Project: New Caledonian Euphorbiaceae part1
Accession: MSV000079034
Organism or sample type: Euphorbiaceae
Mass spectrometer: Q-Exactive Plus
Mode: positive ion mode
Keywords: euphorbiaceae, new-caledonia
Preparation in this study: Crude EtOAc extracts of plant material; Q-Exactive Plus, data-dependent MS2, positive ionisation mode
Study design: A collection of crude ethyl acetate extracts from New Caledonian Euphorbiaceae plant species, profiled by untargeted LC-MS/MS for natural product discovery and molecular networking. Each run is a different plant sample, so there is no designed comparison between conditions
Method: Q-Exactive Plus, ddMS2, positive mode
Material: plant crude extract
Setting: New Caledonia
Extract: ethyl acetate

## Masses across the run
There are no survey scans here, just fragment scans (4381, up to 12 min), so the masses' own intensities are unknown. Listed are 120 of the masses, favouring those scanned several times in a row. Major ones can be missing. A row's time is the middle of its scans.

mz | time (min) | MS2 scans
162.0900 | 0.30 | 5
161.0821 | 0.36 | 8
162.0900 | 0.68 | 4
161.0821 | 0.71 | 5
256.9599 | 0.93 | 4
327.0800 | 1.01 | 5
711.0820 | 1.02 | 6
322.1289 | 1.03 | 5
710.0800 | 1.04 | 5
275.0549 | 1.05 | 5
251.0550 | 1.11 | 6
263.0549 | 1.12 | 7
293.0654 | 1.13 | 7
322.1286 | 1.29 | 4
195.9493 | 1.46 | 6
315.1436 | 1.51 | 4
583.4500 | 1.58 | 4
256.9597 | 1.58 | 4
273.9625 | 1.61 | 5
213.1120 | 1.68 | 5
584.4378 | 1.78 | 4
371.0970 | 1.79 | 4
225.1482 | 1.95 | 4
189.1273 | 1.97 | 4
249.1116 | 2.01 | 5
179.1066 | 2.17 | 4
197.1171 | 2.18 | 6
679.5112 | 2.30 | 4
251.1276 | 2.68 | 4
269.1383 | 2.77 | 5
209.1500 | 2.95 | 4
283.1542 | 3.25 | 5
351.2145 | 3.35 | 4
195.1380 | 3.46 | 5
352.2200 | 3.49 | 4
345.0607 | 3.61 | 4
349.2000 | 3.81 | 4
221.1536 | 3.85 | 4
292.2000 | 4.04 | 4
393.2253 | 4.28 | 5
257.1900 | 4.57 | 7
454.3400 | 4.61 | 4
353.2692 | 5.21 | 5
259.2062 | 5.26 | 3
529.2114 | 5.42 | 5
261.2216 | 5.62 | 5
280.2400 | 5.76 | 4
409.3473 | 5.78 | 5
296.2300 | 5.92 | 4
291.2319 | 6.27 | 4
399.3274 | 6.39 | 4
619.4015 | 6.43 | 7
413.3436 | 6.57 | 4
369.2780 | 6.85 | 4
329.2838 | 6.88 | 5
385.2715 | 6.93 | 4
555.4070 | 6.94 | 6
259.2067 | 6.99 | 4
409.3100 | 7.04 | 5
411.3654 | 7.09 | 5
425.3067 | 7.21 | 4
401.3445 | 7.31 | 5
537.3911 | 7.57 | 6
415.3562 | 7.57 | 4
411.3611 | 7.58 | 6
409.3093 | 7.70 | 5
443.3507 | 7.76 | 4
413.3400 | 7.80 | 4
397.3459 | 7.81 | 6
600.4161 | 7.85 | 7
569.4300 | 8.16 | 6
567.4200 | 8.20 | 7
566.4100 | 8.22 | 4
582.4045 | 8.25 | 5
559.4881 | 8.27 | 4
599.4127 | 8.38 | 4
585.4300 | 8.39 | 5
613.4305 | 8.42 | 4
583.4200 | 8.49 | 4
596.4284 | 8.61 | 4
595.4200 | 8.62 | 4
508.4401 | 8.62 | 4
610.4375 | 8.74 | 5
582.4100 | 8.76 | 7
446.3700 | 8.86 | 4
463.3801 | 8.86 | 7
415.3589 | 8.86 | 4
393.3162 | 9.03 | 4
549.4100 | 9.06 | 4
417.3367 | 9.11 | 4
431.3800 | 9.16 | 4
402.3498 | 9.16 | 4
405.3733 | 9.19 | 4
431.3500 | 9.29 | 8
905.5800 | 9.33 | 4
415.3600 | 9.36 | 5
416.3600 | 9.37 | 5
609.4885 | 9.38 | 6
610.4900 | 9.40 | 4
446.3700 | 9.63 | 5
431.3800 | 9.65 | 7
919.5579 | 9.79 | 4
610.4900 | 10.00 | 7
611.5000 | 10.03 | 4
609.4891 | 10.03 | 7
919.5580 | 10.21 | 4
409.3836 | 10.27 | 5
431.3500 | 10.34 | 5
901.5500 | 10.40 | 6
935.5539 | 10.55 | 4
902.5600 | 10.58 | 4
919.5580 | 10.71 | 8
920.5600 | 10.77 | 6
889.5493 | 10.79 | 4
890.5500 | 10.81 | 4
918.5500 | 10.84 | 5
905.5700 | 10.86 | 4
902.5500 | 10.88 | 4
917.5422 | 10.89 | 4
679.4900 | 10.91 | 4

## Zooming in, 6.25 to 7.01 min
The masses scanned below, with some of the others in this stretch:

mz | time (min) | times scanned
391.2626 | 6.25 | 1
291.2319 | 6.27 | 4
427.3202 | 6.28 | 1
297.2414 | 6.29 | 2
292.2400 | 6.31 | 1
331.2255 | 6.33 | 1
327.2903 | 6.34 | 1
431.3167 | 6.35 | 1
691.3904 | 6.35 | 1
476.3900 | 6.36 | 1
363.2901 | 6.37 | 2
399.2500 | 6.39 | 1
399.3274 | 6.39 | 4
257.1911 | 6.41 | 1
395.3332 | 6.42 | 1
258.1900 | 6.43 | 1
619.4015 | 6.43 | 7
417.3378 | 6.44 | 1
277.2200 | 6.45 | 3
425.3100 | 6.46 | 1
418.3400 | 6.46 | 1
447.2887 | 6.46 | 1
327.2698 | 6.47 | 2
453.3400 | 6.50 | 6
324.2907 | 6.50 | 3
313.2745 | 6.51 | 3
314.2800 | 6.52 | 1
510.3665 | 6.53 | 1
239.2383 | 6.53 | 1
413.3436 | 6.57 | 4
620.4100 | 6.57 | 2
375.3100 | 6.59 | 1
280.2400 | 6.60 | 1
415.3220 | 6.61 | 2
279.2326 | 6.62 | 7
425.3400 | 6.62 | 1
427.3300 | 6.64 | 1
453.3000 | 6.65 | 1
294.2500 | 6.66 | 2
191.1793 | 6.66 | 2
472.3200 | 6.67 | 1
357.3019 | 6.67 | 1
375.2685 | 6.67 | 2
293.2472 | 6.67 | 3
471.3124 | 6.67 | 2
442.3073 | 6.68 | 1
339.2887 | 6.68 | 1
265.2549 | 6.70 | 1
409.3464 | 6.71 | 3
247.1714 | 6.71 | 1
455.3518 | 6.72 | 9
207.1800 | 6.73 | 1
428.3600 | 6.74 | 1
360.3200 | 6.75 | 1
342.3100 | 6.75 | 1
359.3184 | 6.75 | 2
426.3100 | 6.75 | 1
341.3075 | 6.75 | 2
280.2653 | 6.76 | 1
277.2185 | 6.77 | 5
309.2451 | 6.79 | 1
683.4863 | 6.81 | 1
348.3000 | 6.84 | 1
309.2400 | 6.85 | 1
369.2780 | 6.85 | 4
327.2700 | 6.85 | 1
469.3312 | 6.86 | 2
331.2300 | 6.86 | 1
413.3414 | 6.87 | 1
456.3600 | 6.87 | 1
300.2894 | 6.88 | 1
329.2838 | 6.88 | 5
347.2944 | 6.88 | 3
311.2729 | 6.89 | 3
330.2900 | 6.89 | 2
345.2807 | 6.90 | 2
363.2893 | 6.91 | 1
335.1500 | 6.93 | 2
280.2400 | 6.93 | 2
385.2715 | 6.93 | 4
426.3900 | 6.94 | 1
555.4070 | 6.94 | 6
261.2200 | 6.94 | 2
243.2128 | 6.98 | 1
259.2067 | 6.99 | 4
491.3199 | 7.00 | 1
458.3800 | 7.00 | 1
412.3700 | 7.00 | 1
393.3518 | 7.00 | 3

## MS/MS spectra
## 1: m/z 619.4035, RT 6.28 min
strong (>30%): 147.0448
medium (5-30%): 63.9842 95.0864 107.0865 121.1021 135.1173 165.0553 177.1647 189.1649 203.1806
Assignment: By mass alone: 107.0865 C8H11+, 95.0864 C7H11+.

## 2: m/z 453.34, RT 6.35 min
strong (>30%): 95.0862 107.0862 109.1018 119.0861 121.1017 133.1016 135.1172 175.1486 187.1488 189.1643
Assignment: By mass alone: 119.0861 C9H11+, 109.1018 C8H13+, 107.0862 C8H11+, 95.0862 C7H11+.

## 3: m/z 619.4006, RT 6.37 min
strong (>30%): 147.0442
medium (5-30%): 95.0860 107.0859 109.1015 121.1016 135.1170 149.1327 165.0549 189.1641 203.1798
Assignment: By mass alone: 95.0860 C7H11+.

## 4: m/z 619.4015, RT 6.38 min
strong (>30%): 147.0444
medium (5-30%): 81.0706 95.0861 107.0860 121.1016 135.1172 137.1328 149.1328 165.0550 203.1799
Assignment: By mass alone: 107.0860 C8H11+, 95.0861 C7H11+, 81.0706 C6H9+.

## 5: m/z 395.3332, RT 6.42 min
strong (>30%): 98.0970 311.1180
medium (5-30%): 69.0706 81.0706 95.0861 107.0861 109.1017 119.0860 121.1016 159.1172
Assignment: By mass alone: 109.1017 C8H13+, 107.0861 C8H11+, 98.0970 C6H12N+, 95.0861 C7H11+, 81.0706 C6H9+, 69.0706 C5H9+.

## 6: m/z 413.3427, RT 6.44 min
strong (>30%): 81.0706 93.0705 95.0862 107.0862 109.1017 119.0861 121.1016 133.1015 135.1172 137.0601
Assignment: By mass alone: 119.0861 C9H11+, 109.1017 C8H13+, 107.0862 C8H11+, 95.0862 C7H11+, 93.0705 C7H9+, 81.0706 C6H9+.

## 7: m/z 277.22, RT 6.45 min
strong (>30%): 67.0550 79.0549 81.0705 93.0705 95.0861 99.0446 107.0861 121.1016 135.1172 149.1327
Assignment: By mass alone: 67.0550 C5H7+.

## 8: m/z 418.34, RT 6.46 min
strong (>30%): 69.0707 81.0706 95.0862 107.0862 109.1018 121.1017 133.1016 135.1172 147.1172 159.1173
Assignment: By mass alone: 109.1018 C8H13+, 107.0862 C8H11+, 95.0862 C7H11+, 81.0706 C6H9+, 69.0707 C5H9+.

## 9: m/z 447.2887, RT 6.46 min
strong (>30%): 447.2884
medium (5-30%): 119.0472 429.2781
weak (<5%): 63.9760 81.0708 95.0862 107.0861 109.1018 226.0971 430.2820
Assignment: By mass alone: 109.1018 C8H13+, 107.0861 C8H11+, 95.0862 C7H11+, 81.0708 C6H9+.

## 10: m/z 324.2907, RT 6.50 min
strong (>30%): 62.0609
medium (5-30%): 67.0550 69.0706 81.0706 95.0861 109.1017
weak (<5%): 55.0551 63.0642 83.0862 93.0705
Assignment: [M+H]+ of NAE 18:2, C20H37NO2; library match, given at the level the spectrum supports. Class: N-acylethanolamine.
Assigned peaks:
  55.0551 = C4H7+
  62.0609 = C2H8NO+
  67.0550 = C5H7+
  69.0706 = C5H9+
  81.0706 = C6H9+
  83.0862 = C6H11+
  93.0705 = C7H9+
  95.0861 = C7H11+
  109.1017 = C8H13+

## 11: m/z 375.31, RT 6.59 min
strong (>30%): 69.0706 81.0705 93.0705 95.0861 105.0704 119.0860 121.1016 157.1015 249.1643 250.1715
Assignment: By mass alone: 105.0704 C8H9+, 95.0861 C7H11+, 93.0705 C7H9+, 81.0705 C6H9+, 69.0706 C5H9+.

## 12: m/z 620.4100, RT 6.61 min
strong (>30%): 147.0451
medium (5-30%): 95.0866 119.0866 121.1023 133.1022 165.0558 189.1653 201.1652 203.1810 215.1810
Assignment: By mass alone: 95.0866 C7H11+.

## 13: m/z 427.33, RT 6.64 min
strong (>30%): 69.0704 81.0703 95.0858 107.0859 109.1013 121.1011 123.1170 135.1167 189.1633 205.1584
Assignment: By mass alone: 69.0704 C5H9+.

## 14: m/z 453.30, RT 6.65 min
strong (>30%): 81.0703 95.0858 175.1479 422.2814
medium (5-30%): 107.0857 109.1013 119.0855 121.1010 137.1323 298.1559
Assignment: By mass alone: 81.0703 C6H9+.

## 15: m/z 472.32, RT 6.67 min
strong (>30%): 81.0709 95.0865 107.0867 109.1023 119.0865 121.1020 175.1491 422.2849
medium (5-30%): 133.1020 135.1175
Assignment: By mass alone: 119.0865 C9H11+, 109.1023 C8H13+, 107.0867 C8H11+, 95.0865 C7H11+, 81.0709 C6H9+.

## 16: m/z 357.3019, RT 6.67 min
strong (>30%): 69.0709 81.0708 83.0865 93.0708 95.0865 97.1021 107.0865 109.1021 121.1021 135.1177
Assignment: [M+H]+ of MG 18:1, C21H40O4; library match, given at the level the spectrum supports.
Assigned peaks:
  69.0709 = C5H9+
  81.0708 = C6H9+
  83.0865 = C6H11+
  93.0708 = C7H9+
  95.0865 = C7H11+
  97.1021 = C7H13+
  107.0865 = C8H11+
  109.1021 = C8H13+

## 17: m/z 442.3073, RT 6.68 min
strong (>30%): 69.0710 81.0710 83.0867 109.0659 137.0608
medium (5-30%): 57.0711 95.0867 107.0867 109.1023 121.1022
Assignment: Tentative composition C28H41O4+. The selected precursor is its M+1 isotope peak.

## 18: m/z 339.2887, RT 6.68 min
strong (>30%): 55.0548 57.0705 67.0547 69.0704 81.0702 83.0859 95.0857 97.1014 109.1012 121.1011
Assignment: Elutes with scan 16, and together they fit one molecule, C21H40O4, as [M+H]+ there and [M+H-H2O]+ here. [M+H-H2O]+ of MG 18:1, C21H40O4; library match, given at the level the spectrum supports. Double-bond position and branching are not determined. Belongs to monoacylglycerol.
Assigned peaks:
  55.0548 = C4H7+
  57.0705 = C4H9+
  67.0547 = C5H7+
  69.0704 = C5H9+
  81.0702 = C6H9+
  83.0859 = C6H11+
  95.0857 = C7H11+
  97.1014 = C7H13+
  109.1012 = C8H13+

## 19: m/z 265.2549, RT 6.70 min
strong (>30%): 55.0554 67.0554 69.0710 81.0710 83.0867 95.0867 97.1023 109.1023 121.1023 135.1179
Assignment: [M+H-H2O]+ of FA 18:1, C18H34O2; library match, given at the level the spectrum supports. (fatty acid).
Assigned peaks:
  55.0554 = C4H7+
  67.0554 = C5H7+ loss of C13H26O
  69.0710 = C5H9+ loss of C13H24O
  81.0710 = C6H9+ loss of C12H24O
  83.0867 = C6H11+ loss of C12H22O
  95.0867 = C7H11+ loss of C11H22O
  97.1023 = C7H13+ loss of C11H20O
  109.1023 = C8H13+ loss of C10H20O

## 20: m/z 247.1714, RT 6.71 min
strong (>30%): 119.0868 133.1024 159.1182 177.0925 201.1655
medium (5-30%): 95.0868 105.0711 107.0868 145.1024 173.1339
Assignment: By mass alone: 107.0868 C8H11+, 95.0868 C7H11+.

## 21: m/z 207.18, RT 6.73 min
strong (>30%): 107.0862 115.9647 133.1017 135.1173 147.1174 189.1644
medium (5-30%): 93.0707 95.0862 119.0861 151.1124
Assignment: Unknown.

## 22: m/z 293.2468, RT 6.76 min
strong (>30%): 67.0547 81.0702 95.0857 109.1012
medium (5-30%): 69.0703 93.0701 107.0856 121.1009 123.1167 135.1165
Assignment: [M+H]+ of FA 18:3 methyl ester, C19H32O2; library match, given at the level the spectrum supports. Double-bond position and branching are not determined.
Assigned peaks:
  67.0547 = C5H7+
  69.0703 = C5H9+
  81.0702 = C6H9+
  93.0701 = C7H9+
  95.0857 = C7H11+ loss of C12H22O2
  107.0856 = C8H11+ loss of C11H22O2
  109.1012 = C8H13+ loss of C11H20O2

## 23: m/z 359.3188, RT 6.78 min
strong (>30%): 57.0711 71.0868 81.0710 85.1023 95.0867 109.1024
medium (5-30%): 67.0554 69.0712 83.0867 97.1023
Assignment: [M+H]+ of MG 18:0, C21H42O4; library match, given at the level the spectrum supports. Compound class: monoacylglycerol.
Assigned peaks:
  57.0711 = C4H9+
  67.0554 = C5H7+
  69.0712 = C5H9+
  71.0868 = C5H11+
  81.0710 = C6H9+
  83.0867 = C6H11+
  85.1023 = C6H13+
  95.0867 = C7H11+
  97.1023 = C7H13+
  109.1024 = C8H13+

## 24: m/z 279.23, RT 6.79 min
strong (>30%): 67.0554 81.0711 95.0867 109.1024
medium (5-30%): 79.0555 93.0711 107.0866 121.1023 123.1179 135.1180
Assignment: [M+H-H2O]+ of FA 18:2;O, C18H32O3; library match, given at the level the spectrum supports. Only the carbons, unsaturation and extra oxygens of the chain are known.
Assigned peaks:
  67.0554 = C5H7+
  79.0555 = C6H7+
  81.0711 = C6H9+ loss of C12H22O2
  93.0711 = C7H9+ loss of C11H22O2
  95.0867 = C7H11+ loss of C11H20O2
  107.0866 = C8H11+ loss of C10H20O2
  109.1024 = C8H13+ loss of C10H18O2

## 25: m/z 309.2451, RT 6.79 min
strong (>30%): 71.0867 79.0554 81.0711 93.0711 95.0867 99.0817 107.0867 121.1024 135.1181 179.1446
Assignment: By mass alone: 107.0867 C8H11+, 95.0867 C7H11+, 93.0711 C7H9+, 81.0711 C6H9+, 79.0554 C6H7+, 71.0867 C5H11+.

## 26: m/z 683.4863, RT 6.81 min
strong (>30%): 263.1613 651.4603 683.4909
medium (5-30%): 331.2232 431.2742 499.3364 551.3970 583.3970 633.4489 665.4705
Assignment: Unassigned.

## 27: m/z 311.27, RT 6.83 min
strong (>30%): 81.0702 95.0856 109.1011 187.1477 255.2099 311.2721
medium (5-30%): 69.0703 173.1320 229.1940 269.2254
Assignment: By mass alone: 69.0703 C5H9+.

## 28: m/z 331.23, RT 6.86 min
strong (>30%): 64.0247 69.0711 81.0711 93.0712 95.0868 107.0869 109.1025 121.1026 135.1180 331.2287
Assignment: By mass alone: 109.1025 C8H13+, 107.0869 C8H11+, 95.0868 C7H11+, 93.0712 C7H9+, 81.0711 C6H9+, 69.0711 C5H9+.

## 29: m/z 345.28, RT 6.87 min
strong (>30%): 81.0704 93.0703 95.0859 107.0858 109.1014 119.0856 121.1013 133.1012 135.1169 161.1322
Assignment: By mass alone: 81.0704 C6H9+.

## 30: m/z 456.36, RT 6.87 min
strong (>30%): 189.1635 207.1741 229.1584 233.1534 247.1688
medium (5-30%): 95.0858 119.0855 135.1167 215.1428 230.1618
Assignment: Tentative composition C30H47O3+. The selected precursor is its M+1 isotope peak.

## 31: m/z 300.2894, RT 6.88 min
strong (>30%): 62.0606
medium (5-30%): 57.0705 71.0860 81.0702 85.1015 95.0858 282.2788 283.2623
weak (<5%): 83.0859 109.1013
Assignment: Neutral formula C18H37NO2 ([M+H]+); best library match Palmitoylethanolamide, SMILES CCCCCCCCCCCCCCCC(=O)NCCO. In shorthand, NAE 16:0. Chain, branch and double-bond positions are not determined. Belongs to Organic acids and derivatives / Carboximidic acids and derivatives.
Assigned peaks:
  57.0705 = C4H9+
  62.0606 = C2H8NO+
  71.0860 = C5H11+
  81.0702 = C6H9+
  83.0859 = C6H11+
  85.1015 = C6H13+
  95.0858 = C7H11+
  109.1013 = C8H13+
  282.2788 = C18H36NO+ loss of H2O
  283.2623 = C18H35O2+ loss of NH3

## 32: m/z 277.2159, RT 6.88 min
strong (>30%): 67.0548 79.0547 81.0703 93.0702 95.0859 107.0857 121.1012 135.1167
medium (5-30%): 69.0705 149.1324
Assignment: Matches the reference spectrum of FA 18:4: C18H28O2, ion [M+H]+. Belongs to fatty acid.
Assigned peaks:
  67.0548 = C5H7+
  69.0705 = C5H9+
  79.0547 = C6H7+ loss of C12H22O2
  81.0703 = C6H9+ loss of C12H20O2
  93.0702 = C7H9+ loss of C11H20O2
  95.0859 = C7H11+ loss of C11H18O2
  107.0857 = C8H11+ loss of C10H18O2
  149.1324 = C11H17+ loss of C7H12O2

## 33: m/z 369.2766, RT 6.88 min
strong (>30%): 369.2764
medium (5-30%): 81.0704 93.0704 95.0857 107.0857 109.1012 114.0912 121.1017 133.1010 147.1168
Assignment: By mass alone: 93.0704 C7H9+, 81.0704 C6H9+.

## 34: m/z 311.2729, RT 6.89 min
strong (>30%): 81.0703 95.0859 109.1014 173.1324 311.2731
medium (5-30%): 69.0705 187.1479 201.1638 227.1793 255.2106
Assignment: By mass alone: 81.0703 C6H9+, 69.0705 C5H9+.

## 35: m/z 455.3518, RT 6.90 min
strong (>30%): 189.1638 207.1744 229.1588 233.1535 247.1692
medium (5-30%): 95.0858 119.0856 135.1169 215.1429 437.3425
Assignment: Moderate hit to 3-Hydroxy-11-ursen-28,13-olide, CC1CCC23CCC4(C)C5(C)CCC6C(C)(C)C(O)CCC6(C)C5C=CC4(OC2=O)C3C1C; C30H46O3 as [M+H]+. The formula is firmer than the structure. The spectrum does not separate it from CC(=CCCC(C)C1CCC2(C)C3=CCC4C(C)(C)C(=O)CCC4(C)C3CCC12C)C(=O)O. (Lipids and lipid-like molecules > Prenol lipids).
Assigned peaks:
  95.0858 = C7H11+
  119.0856 = C9H11+
  189.1638 = C14H21+
  207.1744 = C14H23O+
  229.1588 = C16H21O+
  247.1692 = C16H23O2+
  437.3425 = C30H45O2+ loss of H2O

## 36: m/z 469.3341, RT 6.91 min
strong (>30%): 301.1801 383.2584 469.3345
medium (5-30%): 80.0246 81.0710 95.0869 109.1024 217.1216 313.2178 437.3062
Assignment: By mass alone: 109.1024 C8H13+, 95.0869 C7H11+, 81.0710 C6H9+.

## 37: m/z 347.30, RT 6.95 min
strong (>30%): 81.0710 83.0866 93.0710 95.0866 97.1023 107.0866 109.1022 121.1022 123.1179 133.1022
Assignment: By mass alone: 109.1022 C8H13+, 107.0866 C8H11+, 97.1023 C7H13+, 95.0866 C7H11+, 93.0710 C7H9+, 83.0866 C6H11+, 81.0710 C6H9+.

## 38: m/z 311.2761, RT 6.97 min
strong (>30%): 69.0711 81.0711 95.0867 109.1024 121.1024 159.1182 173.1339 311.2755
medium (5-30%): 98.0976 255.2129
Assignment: By mass alone: 109.1024 C8H13+, 98.0976 C6H12N+, 95.0867 C7H11+, 81.0711 C6H9+, 69.0711 C5H9+.

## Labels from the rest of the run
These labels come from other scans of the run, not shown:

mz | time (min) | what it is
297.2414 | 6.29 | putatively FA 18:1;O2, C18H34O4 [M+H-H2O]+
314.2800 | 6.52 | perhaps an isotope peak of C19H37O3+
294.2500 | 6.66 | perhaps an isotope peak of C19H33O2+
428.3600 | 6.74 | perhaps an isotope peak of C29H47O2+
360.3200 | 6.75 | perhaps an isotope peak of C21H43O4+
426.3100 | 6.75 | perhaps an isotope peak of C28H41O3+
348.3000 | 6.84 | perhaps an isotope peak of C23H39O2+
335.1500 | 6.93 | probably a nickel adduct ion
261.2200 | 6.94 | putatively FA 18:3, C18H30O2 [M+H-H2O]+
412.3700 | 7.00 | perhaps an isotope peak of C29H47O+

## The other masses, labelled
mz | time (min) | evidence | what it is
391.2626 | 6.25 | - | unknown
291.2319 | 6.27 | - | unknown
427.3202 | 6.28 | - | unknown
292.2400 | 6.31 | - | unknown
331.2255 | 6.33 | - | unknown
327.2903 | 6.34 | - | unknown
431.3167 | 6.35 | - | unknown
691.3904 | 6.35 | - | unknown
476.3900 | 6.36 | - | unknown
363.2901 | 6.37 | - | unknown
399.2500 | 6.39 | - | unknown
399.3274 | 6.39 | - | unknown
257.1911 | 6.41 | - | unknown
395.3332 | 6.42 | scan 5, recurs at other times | unknown (perhaps background, or a peak's tail)
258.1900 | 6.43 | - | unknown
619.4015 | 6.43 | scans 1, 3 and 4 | unknown
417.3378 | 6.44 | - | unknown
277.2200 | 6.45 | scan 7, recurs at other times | unknown (perhaps background, or a peak's tail)
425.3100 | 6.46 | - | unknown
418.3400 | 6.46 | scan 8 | unknown
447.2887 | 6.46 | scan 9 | unknown
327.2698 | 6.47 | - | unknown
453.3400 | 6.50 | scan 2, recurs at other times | unknown (perhaps background, or a peak's tail)
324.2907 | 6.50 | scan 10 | putatively NAE 18:2, C20H37NO2 [M+H]+
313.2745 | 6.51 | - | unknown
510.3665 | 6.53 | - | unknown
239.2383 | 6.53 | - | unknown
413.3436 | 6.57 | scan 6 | unknown
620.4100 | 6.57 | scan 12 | unknown
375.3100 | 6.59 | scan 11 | unknown
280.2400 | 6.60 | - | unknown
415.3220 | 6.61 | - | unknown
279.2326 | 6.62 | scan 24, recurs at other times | putatively FA 18:2;O, C18H32O3 [M+H-H2O]+ (perhaps background, or a peak's tail)
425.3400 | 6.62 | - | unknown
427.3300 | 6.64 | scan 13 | unknown
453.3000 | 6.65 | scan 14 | unknown
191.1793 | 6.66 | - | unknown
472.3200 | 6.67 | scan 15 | unknown
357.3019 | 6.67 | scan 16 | putatively MG 18:1, C21H40O4 [M+H]+
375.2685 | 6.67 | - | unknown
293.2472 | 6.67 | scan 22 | putatively FA 18:3 methyl ester, C19H32O2 [M+H]+
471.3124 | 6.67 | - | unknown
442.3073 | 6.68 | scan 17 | perhaps an isotope peak of C28H41O4+
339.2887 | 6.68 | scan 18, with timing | probably [M+H-H2O]+ of the molecule that gives 357.3019 (putatively MG 18:1)
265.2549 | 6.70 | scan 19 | putatively FA 18:1, C18H34O2 [M+H-H2O]+
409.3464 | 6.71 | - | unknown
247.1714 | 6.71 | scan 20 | unknown
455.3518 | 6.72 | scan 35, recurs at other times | tentatively 3-Hydroxy-11-ursen-28,13-olide or an isomer, C30H46O3 [M+H]+ (perhaps background, or a peak's tail)
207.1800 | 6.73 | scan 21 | unknown
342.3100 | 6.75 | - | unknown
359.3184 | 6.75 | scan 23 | putatively MG 18:0, C21H42O4 [M+H]+
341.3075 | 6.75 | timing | probably [M+H-H2O]+ of the molecule that gives 359.3184 (putatively MG 18:0)
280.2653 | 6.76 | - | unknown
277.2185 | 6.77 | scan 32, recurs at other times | putatively FA 18:4, C18H28O2 [M+H]+ (perhaps background, or a peak's tail)
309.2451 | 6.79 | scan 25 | unknown
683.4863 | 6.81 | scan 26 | unknown
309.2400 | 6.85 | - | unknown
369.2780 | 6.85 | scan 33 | unknown
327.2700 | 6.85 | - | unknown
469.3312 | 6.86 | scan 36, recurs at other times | unknown (perhaps background, or a peak's tail)
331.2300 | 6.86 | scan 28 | unknown
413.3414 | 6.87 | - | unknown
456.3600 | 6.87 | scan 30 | perhaps an isotope peak of C30H47O3+
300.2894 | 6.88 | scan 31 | putatively Palmitoylethanolamide or an isomer, C18H37NO2 [M+H]+
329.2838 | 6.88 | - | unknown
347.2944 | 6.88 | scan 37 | unknown
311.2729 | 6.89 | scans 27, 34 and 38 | unknown
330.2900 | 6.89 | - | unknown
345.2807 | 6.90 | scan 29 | unknown
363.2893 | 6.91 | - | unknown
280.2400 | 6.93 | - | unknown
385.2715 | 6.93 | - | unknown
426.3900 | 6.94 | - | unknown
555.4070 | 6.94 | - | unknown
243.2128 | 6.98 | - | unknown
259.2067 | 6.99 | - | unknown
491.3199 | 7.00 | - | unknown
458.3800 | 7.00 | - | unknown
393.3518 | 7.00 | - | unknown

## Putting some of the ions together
- At 6.67 min, 2 masses probably come from one molecule, putatively MG 18:1 (C21H40O4): 357.3019 [M+H]+ and 339.2887 [M+H-H2O]+.
- At 6.75 min, 2 masses probably come from one molecule, putatively MG 18:0 (C21H42O4): 359.3184 [M+H]+ and 341.3075 [M+H-H2O]+.